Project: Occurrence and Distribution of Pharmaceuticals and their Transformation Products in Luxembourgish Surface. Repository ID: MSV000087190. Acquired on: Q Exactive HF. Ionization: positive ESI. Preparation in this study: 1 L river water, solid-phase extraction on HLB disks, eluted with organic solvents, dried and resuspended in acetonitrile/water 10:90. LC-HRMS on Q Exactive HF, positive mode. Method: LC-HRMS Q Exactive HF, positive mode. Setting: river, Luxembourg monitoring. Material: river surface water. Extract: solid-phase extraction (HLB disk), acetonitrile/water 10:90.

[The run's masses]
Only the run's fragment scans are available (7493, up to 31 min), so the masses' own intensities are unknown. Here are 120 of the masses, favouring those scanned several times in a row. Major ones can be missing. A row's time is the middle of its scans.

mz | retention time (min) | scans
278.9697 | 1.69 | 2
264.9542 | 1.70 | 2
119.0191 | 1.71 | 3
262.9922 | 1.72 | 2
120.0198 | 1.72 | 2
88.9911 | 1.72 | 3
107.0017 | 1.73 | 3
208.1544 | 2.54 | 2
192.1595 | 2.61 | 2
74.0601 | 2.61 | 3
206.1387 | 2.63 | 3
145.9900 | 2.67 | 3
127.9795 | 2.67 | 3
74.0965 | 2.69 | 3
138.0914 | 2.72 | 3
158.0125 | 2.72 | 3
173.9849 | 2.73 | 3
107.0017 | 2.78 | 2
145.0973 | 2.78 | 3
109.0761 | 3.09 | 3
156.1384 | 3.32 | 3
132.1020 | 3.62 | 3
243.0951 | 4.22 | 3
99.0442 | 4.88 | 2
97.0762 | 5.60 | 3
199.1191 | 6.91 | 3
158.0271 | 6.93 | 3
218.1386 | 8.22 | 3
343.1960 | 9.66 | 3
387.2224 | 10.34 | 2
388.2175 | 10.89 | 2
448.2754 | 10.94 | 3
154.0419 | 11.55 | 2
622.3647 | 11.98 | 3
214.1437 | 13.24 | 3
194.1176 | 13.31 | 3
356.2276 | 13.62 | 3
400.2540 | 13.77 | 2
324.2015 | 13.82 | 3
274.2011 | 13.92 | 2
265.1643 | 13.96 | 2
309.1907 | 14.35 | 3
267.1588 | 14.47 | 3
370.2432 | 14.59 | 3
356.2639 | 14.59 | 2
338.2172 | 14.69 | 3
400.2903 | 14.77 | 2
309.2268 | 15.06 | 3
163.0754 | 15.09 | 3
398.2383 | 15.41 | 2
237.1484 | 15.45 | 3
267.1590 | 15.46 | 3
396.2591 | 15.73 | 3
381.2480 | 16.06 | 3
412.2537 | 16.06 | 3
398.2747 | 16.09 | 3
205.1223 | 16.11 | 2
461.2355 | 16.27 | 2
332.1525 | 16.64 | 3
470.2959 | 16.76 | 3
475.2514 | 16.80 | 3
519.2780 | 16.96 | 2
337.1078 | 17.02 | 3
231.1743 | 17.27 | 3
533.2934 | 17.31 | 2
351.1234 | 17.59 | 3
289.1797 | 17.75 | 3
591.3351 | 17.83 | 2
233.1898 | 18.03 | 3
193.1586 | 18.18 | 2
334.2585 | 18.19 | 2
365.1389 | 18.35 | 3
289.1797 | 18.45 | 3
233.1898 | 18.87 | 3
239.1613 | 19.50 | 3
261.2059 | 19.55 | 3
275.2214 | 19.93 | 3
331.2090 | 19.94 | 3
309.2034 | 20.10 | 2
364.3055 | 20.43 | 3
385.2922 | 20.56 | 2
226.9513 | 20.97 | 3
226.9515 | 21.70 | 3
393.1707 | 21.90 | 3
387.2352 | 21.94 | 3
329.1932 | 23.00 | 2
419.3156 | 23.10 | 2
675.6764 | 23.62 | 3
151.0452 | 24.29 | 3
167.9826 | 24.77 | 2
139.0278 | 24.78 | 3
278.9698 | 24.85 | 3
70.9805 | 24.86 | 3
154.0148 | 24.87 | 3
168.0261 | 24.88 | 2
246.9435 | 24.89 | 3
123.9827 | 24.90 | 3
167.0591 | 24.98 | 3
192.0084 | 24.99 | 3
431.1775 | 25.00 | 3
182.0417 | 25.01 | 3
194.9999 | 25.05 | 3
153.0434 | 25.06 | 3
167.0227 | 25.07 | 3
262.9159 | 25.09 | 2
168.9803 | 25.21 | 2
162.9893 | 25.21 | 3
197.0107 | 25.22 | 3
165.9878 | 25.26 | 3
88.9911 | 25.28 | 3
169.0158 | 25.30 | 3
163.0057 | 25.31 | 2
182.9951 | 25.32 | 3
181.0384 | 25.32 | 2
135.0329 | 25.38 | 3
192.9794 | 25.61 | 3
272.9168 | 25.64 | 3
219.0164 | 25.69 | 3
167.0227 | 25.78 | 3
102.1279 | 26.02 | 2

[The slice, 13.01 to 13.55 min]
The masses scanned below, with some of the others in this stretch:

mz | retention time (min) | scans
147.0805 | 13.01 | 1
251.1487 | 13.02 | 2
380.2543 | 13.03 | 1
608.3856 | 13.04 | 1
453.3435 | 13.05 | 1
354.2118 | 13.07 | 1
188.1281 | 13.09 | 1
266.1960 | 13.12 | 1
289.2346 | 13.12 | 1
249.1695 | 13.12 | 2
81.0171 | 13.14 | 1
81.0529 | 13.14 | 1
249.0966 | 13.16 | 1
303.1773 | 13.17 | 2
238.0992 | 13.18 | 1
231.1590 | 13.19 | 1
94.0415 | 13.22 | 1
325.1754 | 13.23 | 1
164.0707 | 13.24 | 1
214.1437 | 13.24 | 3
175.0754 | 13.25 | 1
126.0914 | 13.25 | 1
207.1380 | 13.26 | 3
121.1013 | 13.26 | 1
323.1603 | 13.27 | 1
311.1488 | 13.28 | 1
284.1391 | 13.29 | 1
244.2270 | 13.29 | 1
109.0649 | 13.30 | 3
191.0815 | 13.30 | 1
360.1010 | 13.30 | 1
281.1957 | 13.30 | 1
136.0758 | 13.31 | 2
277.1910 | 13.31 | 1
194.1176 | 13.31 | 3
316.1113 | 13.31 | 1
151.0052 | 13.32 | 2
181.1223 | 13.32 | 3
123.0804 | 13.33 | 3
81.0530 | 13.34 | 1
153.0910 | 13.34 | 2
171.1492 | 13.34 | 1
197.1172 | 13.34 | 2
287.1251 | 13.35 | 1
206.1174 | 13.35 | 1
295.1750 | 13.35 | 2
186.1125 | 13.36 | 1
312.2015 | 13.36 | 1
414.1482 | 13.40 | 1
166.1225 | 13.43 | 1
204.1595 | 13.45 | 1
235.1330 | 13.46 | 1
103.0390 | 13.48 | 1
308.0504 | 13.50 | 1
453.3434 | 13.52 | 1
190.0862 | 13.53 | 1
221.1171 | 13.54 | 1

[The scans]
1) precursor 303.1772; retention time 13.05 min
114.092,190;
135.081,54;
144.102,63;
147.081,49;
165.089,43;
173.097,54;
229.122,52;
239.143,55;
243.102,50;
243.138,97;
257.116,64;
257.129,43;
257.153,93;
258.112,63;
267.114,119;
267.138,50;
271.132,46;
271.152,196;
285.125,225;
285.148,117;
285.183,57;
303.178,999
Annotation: Likely calcium adduct ion: CaC13H31N2OS+.

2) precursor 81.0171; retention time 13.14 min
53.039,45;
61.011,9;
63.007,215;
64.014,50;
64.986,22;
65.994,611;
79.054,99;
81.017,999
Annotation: Neutral losses: H2O to 63.007. No formula scored well. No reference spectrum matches.

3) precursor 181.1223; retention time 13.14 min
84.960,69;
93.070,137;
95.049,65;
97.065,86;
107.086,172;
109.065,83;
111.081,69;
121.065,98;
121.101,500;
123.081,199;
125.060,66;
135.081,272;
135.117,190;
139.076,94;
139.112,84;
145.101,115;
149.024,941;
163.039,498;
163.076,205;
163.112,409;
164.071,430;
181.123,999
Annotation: Ion C11H17O2+, likely [M+H]+ of C11H16O2; structure open.
Peak formulas, by exact mass:
- 93.070 C7H9+
- 95.049 C6H7O+
- 97.065 C6H9O+
- 107.086 C8H11+
- 109.065 C7H9O+
- 111.081 C7H11O+
- 121.065 C8H9O+
- 121.101 C9H13+
- 123.081 C8H11O+
- 125.060 C7H9O2+
- 135.081 C9H11O+
- 135.117 C10H15+
- 139.076 C8H11O2+
- 139.112 C9H15O+
- 145.101 C11H13+
- 163.112 C11H15O+
- 181.123 precursor
Ranked candidates for C11H16O2 [M+H]+:
- 0.22 Dihydroactinidiolide, CC1(C)CCCC2(C)OC(=O)C=C12
- 0.78 other

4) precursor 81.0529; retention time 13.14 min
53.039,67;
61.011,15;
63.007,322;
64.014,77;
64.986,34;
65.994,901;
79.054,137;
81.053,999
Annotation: Ion formula probably C5H6N+. What was isolated is the M+1 isotope of that ion.

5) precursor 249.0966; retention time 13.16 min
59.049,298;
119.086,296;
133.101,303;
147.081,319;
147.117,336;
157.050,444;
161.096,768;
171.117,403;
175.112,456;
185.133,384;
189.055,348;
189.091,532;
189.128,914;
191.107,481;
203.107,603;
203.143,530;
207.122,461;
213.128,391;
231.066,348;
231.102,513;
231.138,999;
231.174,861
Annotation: Ion formula probably C10H17O7+. This ion alone may not settle the call. Some main peaks are unassigned, so the spectrum may be mixed.

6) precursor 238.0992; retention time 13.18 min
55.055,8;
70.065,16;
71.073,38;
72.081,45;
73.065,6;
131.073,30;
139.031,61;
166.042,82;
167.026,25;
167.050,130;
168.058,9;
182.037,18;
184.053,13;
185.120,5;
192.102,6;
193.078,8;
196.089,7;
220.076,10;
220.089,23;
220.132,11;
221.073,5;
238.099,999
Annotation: [M+H-H2O]+, C13H18ClNO2, CC1NC(C)(C)COC1(O)c1cccc(Cl)c1, Radafaxine [level 2].
Peak formulas, by exact mass:
- 55.055 C4H7+
- 70.065 C4H8N+
- 72.081 C4H10N+
- 131.073 C9H9N+•
- 139.031 C8H8Cl+
- 166.042 C9H9ClN+
- 167.026 C9H8ClO+
- 167.050 C9H10ClN+•
- 168.058 C9H11ClN+
- 182.037 C9H9ClNO+
- 184.053 C9H11ClNO+
- 193.078 C12H14Cl+
- 220.089 C13H15ClN+
- 238.099 precursor

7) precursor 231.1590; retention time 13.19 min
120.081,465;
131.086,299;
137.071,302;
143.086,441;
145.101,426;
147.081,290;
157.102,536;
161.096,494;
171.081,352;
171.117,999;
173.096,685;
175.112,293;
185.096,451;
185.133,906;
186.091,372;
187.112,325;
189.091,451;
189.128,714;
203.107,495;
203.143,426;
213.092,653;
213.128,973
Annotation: Low-mass fragments fit 120.081 C8H10N+. No formula scored well. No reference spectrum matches.

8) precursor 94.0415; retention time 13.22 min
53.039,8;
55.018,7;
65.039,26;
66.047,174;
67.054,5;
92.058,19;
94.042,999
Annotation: Neutral losses: CO to 66.047. Low-mass fragments fit 65.039 C5H5+. No formula scored well. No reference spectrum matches.

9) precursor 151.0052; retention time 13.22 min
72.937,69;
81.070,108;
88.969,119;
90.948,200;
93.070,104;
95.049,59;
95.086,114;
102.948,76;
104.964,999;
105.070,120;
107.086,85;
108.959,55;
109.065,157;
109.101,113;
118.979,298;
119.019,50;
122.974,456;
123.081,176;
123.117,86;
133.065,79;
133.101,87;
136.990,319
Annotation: Likely inorganic or metal-containing ion.

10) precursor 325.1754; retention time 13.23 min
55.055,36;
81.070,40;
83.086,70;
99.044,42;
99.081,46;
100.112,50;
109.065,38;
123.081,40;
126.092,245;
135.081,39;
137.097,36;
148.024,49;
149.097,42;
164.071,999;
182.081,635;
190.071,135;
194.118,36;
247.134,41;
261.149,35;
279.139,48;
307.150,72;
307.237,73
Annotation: Ion C16H25N2O5+, likely [M+H]+ of C16H24N2O5; structure open.
Peak formulas, by exact mass:
- 81.070 C6H9+
- 83.086 C6H11+
- 99.044 C5H7O2+
- 99.081 C6H11O+
- 100.112 C6H14N+
- 126.092 C7H12NO+
- 148.024 C4H6NO5+
- 149.097 C10H13O+
- 164.071 C9H10NO2+
- 182.081 C9H12NO3+
- 190.071 C7H12NO5+
- 247.134 C15H19O3+

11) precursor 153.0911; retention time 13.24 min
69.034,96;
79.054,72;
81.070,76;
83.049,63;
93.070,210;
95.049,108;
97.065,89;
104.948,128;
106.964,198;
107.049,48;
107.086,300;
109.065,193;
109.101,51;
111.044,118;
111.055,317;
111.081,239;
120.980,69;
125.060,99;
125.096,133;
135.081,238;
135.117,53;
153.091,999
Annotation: Ion C9H13O2+, likely [M+H]+ of C9H12O2; structure open.
Peak formulas, by exact mass:
- 69.034 C4H5O+
- 79.054 C6H7+
- 81.070 C6H9+
- 83.049 C5H7O+
- 93.070 C7H9+
- 95.049 C6H7O+
- 97.065 C6H9O+
- 107.049 C7H7O+
- 107.086 C8H11+
- 109.065 C7H9O+
- 109.101 C8H13+
- 111.044 C6H7O2+
- 111.081 C7H11O+
- 125.060 C7H9O2+
- 125.096 C8H13O+
- 135.081 C9H11O+
- 153.091 precursor

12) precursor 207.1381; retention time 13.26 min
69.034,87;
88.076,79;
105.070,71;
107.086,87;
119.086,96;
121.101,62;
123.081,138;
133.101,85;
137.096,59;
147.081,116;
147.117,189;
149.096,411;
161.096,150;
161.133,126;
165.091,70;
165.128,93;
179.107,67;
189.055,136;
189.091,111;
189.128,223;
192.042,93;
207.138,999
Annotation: Ion C13H19O2+, likely [M+H]+ of C13H18O2; structure open.
Peak formulas, by exact mass:
- 69.034 C4H5O+
- 105.070 C8H9+
- 107.086 C8H11+
- 119.086 C9H11+
- 121.101 C9H13+
- 123.081 C8H11O+
- 133.101 C10H13+
- 137.096 C9H13O+
- 147.081 C10H11O+
- 147.117 C11H15+
- 149.096 C10H13O+
- 161.096 C11H13O+
- 161.133 C12H17+
- 165.091 C10H13O2+
- 165.128 C11H17O+
- 179.107 C11H15O2+
- 189.128 C13H17O+
- 207.138 precursor
Ranked candidates for C13H18O2 [M+H]+:
- 0.07 4-Oxo-b-ionone, CC(=O)C=CC1=C(C)C(=O)CCC1(C)C
- 0.06 CC1=CCC2(O1)C(C)=CC(=O)CC2(C)C
- 0.05 3,5,5-trimethyl-4-[(E)-3-oxobut-1-enyl]cyclohex-3-en-1-one, CC(=O)C=CC1=C(C)CC(=O)CC1(C)C
- 0.82 other

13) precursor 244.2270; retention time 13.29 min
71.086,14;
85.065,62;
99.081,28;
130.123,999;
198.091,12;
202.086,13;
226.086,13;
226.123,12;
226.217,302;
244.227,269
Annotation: Composition C14H30NO2+; not identified further.
Peak formulas, by exact mass:
- 85.065 C5H9O+
- 130.123 C7H16NO+
- 226.217 C14H28NO+
- 244.227 precursor

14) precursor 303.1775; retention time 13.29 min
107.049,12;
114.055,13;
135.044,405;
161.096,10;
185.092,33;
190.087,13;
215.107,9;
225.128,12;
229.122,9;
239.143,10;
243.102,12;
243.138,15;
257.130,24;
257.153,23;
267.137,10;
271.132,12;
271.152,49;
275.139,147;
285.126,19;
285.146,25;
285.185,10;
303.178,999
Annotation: Composition C13H28NaO6+; not identified further. This ion alone may not settle the call.

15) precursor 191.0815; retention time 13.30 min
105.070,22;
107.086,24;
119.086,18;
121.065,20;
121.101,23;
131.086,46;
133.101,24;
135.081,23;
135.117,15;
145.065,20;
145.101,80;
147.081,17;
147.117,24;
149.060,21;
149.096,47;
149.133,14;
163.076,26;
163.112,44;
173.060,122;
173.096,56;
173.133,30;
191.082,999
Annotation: Ion formula probably C10H11N2O2+.

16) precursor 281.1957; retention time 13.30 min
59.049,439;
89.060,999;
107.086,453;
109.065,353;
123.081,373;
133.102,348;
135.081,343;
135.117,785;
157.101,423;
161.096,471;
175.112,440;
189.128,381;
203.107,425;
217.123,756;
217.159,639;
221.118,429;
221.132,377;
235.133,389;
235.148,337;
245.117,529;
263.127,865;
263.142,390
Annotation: Composition C13H29O6+; not identified further. This scan alone may not settle the call.

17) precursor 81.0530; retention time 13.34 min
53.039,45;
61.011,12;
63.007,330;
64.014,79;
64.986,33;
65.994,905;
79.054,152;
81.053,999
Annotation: Ion formula probably C5H6N+. What was isolated is the M+1 isotope of that ion.

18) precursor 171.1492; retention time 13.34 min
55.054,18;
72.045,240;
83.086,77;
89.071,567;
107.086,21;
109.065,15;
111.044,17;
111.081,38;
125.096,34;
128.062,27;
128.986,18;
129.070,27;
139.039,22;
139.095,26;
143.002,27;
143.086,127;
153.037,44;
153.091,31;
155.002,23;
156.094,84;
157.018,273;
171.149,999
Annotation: Tentatively 3-Cyclohexyl-1,1-dimethylurea, CN(C)C(=O)NC1CCCCC1 or a related isomer (C9H18N2O, [M+H]+).
Peak formulas, by exact mass:
- 72.045 C3H6NO+
- 83.086 C6H11+
- 89.071 C3H9N2O+
- 111.081 C7H11O+
- 125.096 C8H13O+
- 171.149 precursor
Ranked candidates for C9H18N2O [M+H]+:
- 0.28 3-Cyclohexyl-1,1-dimethylurea, CN(C)C(=O)NC1CCCCC1
- 0.72 other

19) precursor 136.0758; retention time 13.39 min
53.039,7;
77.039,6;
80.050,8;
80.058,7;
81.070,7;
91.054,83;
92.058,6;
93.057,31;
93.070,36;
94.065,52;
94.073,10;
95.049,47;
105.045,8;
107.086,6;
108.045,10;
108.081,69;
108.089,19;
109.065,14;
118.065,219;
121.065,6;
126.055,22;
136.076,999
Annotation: Composition C8H10NO+; not identified further.
Peak formulas, by exact mass:
- 91.054 C7H7+
- 93.057 C6H7N+•
- 93.070 C7H9+
- 94.065 C6H8N+
- 95.049 C6H7O+
- 108.045 C6H6NO+
- 108.081 C7H10N+
- 109.065 C7H9O+
- 118.065 C8H8N+
- 136.076 precursor

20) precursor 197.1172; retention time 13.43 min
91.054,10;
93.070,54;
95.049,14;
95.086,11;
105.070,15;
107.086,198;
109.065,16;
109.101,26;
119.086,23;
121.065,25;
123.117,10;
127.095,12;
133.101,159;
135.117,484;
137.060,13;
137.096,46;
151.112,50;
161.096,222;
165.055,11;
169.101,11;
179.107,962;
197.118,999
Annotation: Loliolide, C11H16O3, [M+H]+, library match (level 2). SMILES CC1(C)CC(O)CC2(C)OC(=O)C=C12. (Benzofurans).
Peak formulas, by exact mass:
- 91.054 C7H7+
- 93.070 C7H9+
- 95.049 C6H7O+
- 95.086 C7H11+
- 105.070 C8H9+
- 107.086 C8H11+
- 109.065 C7H9O+
- 109.101 C8H13+
- 119.086 C9H11+
- 121.065 C8H9O+
- 123.117 C9H15+
- 133.101 C10H13+
- 135.117 C10H15+
- 137.060 C8H9O2+
- 137.096 C9H13O+
- 151.112 C10H15O+
- 161.096 C11H13O+
- 179.107 C11H15O2+
- 197.118 precursor

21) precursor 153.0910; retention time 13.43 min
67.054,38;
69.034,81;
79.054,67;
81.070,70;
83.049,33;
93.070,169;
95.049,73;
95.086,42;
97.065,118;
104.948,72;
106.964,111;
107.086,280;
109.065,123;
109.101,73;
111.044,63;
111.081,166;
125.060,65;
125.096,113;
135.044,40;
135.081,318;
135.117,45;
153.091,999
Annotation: Composition C9H13O2+; not identified further.
Peak formulas, by exact mass:
- 67.054 C5H7+
- 69.034 C4H5O+
- 79.054 C6H7+
- 81.070 C6H9+
- 83.049 C5H7O+
- 93.070 C7H9+
- 95.049 C6H7O+
- 95.086 C7H11+
- 97.065 C6H9O+
- 107.086 C8H11+
- 109.065 C7H9O+
- 109.101 C8H13+
- 111.044 C6H7O2+
- 111.081 C7H11O+
- 125.060 C7H9O2+
- 125.096 C8H13O+
- 135.081 C9H11O+
- 153.091 precursor

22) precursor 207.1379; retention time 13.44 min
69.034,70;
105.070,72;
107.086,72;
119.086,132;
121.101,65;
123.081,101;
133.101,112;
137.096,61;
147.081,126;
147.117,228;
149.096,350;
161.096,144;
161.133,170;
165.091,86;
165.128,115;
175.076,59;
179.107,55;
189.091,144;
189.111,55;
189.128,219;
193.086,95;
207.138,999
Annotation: Composition C13H19O2+; not identified further.
Peak formulas, by exact mass:
- 69.034 C4H5O+
- 105.070 C8H9+
- 107.086 C8H11+
- 119.086 C9H11+
- 121.101 C9H13+
- 123.081 C8H11O+
- 133.101 C10H13+
- 137.096 C9H13O+
- 147.081 C10H11O+
- 147.117 C11H15+
- 149.096 C10H13O+
- 161.096 C11H13O+
- 161.133 C12H17+
- 165.091 C10H13O2+
- 165.128 C11H17O+
- 179.107 C11H15O2+
- 189.128 C13H17O+
- 207.138 precursor

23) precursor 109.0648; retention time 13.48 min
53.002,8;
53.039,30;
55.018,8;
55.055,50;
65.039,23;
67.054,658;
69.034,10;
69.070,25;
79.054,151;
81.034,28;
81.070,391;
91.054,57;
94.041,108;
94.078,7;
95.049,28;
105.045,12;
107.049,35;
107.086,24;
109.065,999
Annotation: Composition C7H9O+; not identified further.
Peak formulas, by exact mass:
- 53.039 C4H5+
- 55.055 C4H7+
- 67.054 C5H7+
- 79.054 C6H7+
- 81.034 C5H5O+
- 81.070 C6H9+
- 91.054 C7H7+
- 94.041 C6H6O+•
- 95.049 C6H7O+
- 109.065 precursor

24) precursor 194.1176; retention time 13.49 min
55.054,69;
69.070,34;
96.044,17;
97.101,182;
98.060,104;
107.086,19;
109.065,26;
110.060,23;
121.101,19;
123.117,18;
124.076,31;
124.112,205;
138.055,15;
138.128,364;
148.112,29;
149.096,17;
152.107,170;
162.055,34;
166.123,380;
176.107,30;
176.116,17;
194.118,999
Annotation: Composition C11H16NO2+; not identified further.
Peak formulas, by exact mass:
- 55.054 C4H7+
- 69.070 C5H9+
- 96.044 C5H6NO+
- 97.101 C7H13+
- 98.060 C5H8NO+
- 107.086 C8H11+
- 109.065 C7H9O+
- 110.060 C6H8NO+
- 121.101 C9H13+
- 123.117 C9H15+
- 124.076 C7H10NO+
- 124.112 C8H14N+
- 138.128 C9H16N+
- 148.112 C10H14N+
- 149.096 C10H13O+
- 152.107 C9H14NO+
- 166.123 C10H16NO+
- 176.107 C11H14NO+
- 194.118 precursor

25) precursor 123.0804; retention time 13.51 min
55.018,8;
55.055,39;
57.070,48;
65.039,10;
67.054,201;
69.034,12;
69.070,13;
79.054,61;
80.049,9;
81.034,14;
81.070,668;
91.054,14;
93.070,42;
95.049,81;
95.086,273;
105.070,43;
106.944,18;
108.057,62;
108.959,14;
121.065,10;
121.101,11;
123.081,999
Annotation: Composition C8H11O+; not identified further. Class: Phenols.
Peak formulas, by exact mass:
- 55.055 C4H7+
- 57.070 C4H9+
- 67.054 C5H7+
- 79.054 C6H7+
- 81.070 C6H9+
- 93.070 C7H9+
- 95.049 C6H7O+
- 95.086 C7H11+
- 105.070 C8H9+
- 123.081 precursor

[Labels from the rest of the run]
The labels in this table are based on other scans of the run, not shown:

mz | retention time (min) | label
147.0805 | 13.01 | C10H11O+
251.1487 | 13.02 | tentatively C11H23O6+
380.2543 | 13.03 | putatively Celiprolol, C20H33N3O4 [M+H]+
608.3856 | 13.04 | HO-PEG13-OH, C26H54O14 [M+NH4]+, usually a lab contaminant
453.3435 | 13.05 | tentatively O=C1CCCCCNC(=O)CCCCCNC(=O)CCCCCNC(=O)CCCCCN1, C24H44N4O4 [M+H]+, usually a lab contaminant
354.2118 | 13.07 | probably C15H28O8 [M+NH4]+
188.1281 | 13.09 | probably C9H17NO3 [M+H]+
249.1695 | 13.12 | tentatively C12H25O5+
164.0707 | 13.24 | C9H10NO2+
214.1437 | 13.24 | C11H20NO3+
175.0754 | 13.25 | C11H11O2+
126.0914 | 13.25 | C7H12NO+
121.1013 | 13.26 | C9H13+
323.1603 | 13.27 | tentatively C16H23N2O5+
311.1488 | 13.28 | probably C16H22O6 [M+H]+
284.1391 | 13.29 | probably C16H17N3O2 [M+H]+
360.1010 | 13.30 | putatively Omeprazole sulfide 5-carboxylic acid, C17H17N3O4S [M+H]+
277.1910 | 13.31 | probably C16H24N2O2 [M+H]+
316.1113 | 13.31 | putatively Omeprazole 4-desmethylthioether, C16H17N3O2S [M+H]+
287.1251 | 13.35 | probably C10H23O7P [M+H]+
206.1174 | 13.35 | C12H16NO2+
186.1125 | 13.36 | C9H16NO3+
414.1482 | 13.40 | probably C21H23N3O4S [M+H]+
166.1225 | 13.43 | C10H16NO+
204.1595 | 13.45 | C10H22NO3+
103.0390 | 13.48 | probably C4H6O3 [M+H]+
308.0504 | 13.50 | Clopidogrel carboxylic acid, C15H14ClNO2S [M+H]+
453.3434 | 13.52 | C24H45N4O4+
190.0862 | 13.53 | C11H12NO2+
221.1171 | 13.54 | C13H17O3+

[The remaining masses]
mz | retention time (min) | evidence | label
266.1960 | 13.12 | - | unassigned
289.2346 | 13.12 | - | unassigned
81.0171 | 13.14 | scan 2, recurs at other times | unassigned (perhaps background, or a peak's tail)
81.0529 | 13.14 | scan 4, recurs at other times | perhaps an isotope peak of C5H6N+ (perhaps background, or a peak's tail)
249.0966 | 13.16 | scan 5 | tentatively C10H17O7+ (the spectrum may be mixed)
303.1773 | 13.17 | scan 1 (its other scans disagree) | probably a calcium adduct ion
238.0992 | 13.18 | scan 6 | putatively Radafaxine, C13H18ClNO2 [M+H-H2O]+
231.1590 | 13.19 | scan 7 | unassigned
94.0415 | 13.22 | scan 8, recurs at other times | unassigned (perhaps background, or a peak's tail)
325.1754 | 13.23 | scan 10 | probably C16H24N2O5 [M+H]+
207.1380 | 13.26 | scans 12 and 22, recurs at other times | probably C13H18O2 [M+H]+ (perhaps background, or a peak's tail)
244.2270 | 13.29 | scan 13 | C14H30NO2+
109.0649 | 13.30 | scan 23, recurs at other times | C7H9O+ (perhaps background, or a peak's tail)
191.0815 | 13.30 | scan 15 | tentatively C10H11N2O2+
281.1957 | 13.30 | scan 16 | probably C13H29O6+
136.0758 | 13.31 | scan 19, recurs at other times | C8H10NO+ (perhaps background, or a peak's tail)
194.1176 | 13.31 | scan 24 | C11H16NO2+
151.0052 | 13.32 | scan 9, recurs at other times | probably an inorganic or metal-containing ion (perhaps background, or a peak's tail)
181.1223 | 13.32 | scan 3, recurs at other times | probably C11H16O2 [M+H]+ (perhaps background, or a peak's tail)
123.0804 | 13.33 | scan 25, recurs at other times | C8H11O+ (perhaps background, or a peak's tail)
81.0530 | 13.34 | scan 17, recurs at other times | perhaps an isotope peak of C5H6N+ (perhaps background, or a peak's tail)
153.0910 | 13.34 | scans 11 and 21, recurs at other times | probably C9H12O2 [M+H]+ (perhaps background, or a peak's tail)
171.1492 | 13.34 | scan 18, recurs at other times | tentatively 3-Cyclohexyl-1,1-dimethylurea or an isomer, C9H18N2O [M+H]+ (perhaps background, or a peak's tail)
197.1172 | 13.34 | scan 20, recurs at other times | putatively Loliolide, C11H16O3 [M+H]+ (perhaps background, or a peak's tail)
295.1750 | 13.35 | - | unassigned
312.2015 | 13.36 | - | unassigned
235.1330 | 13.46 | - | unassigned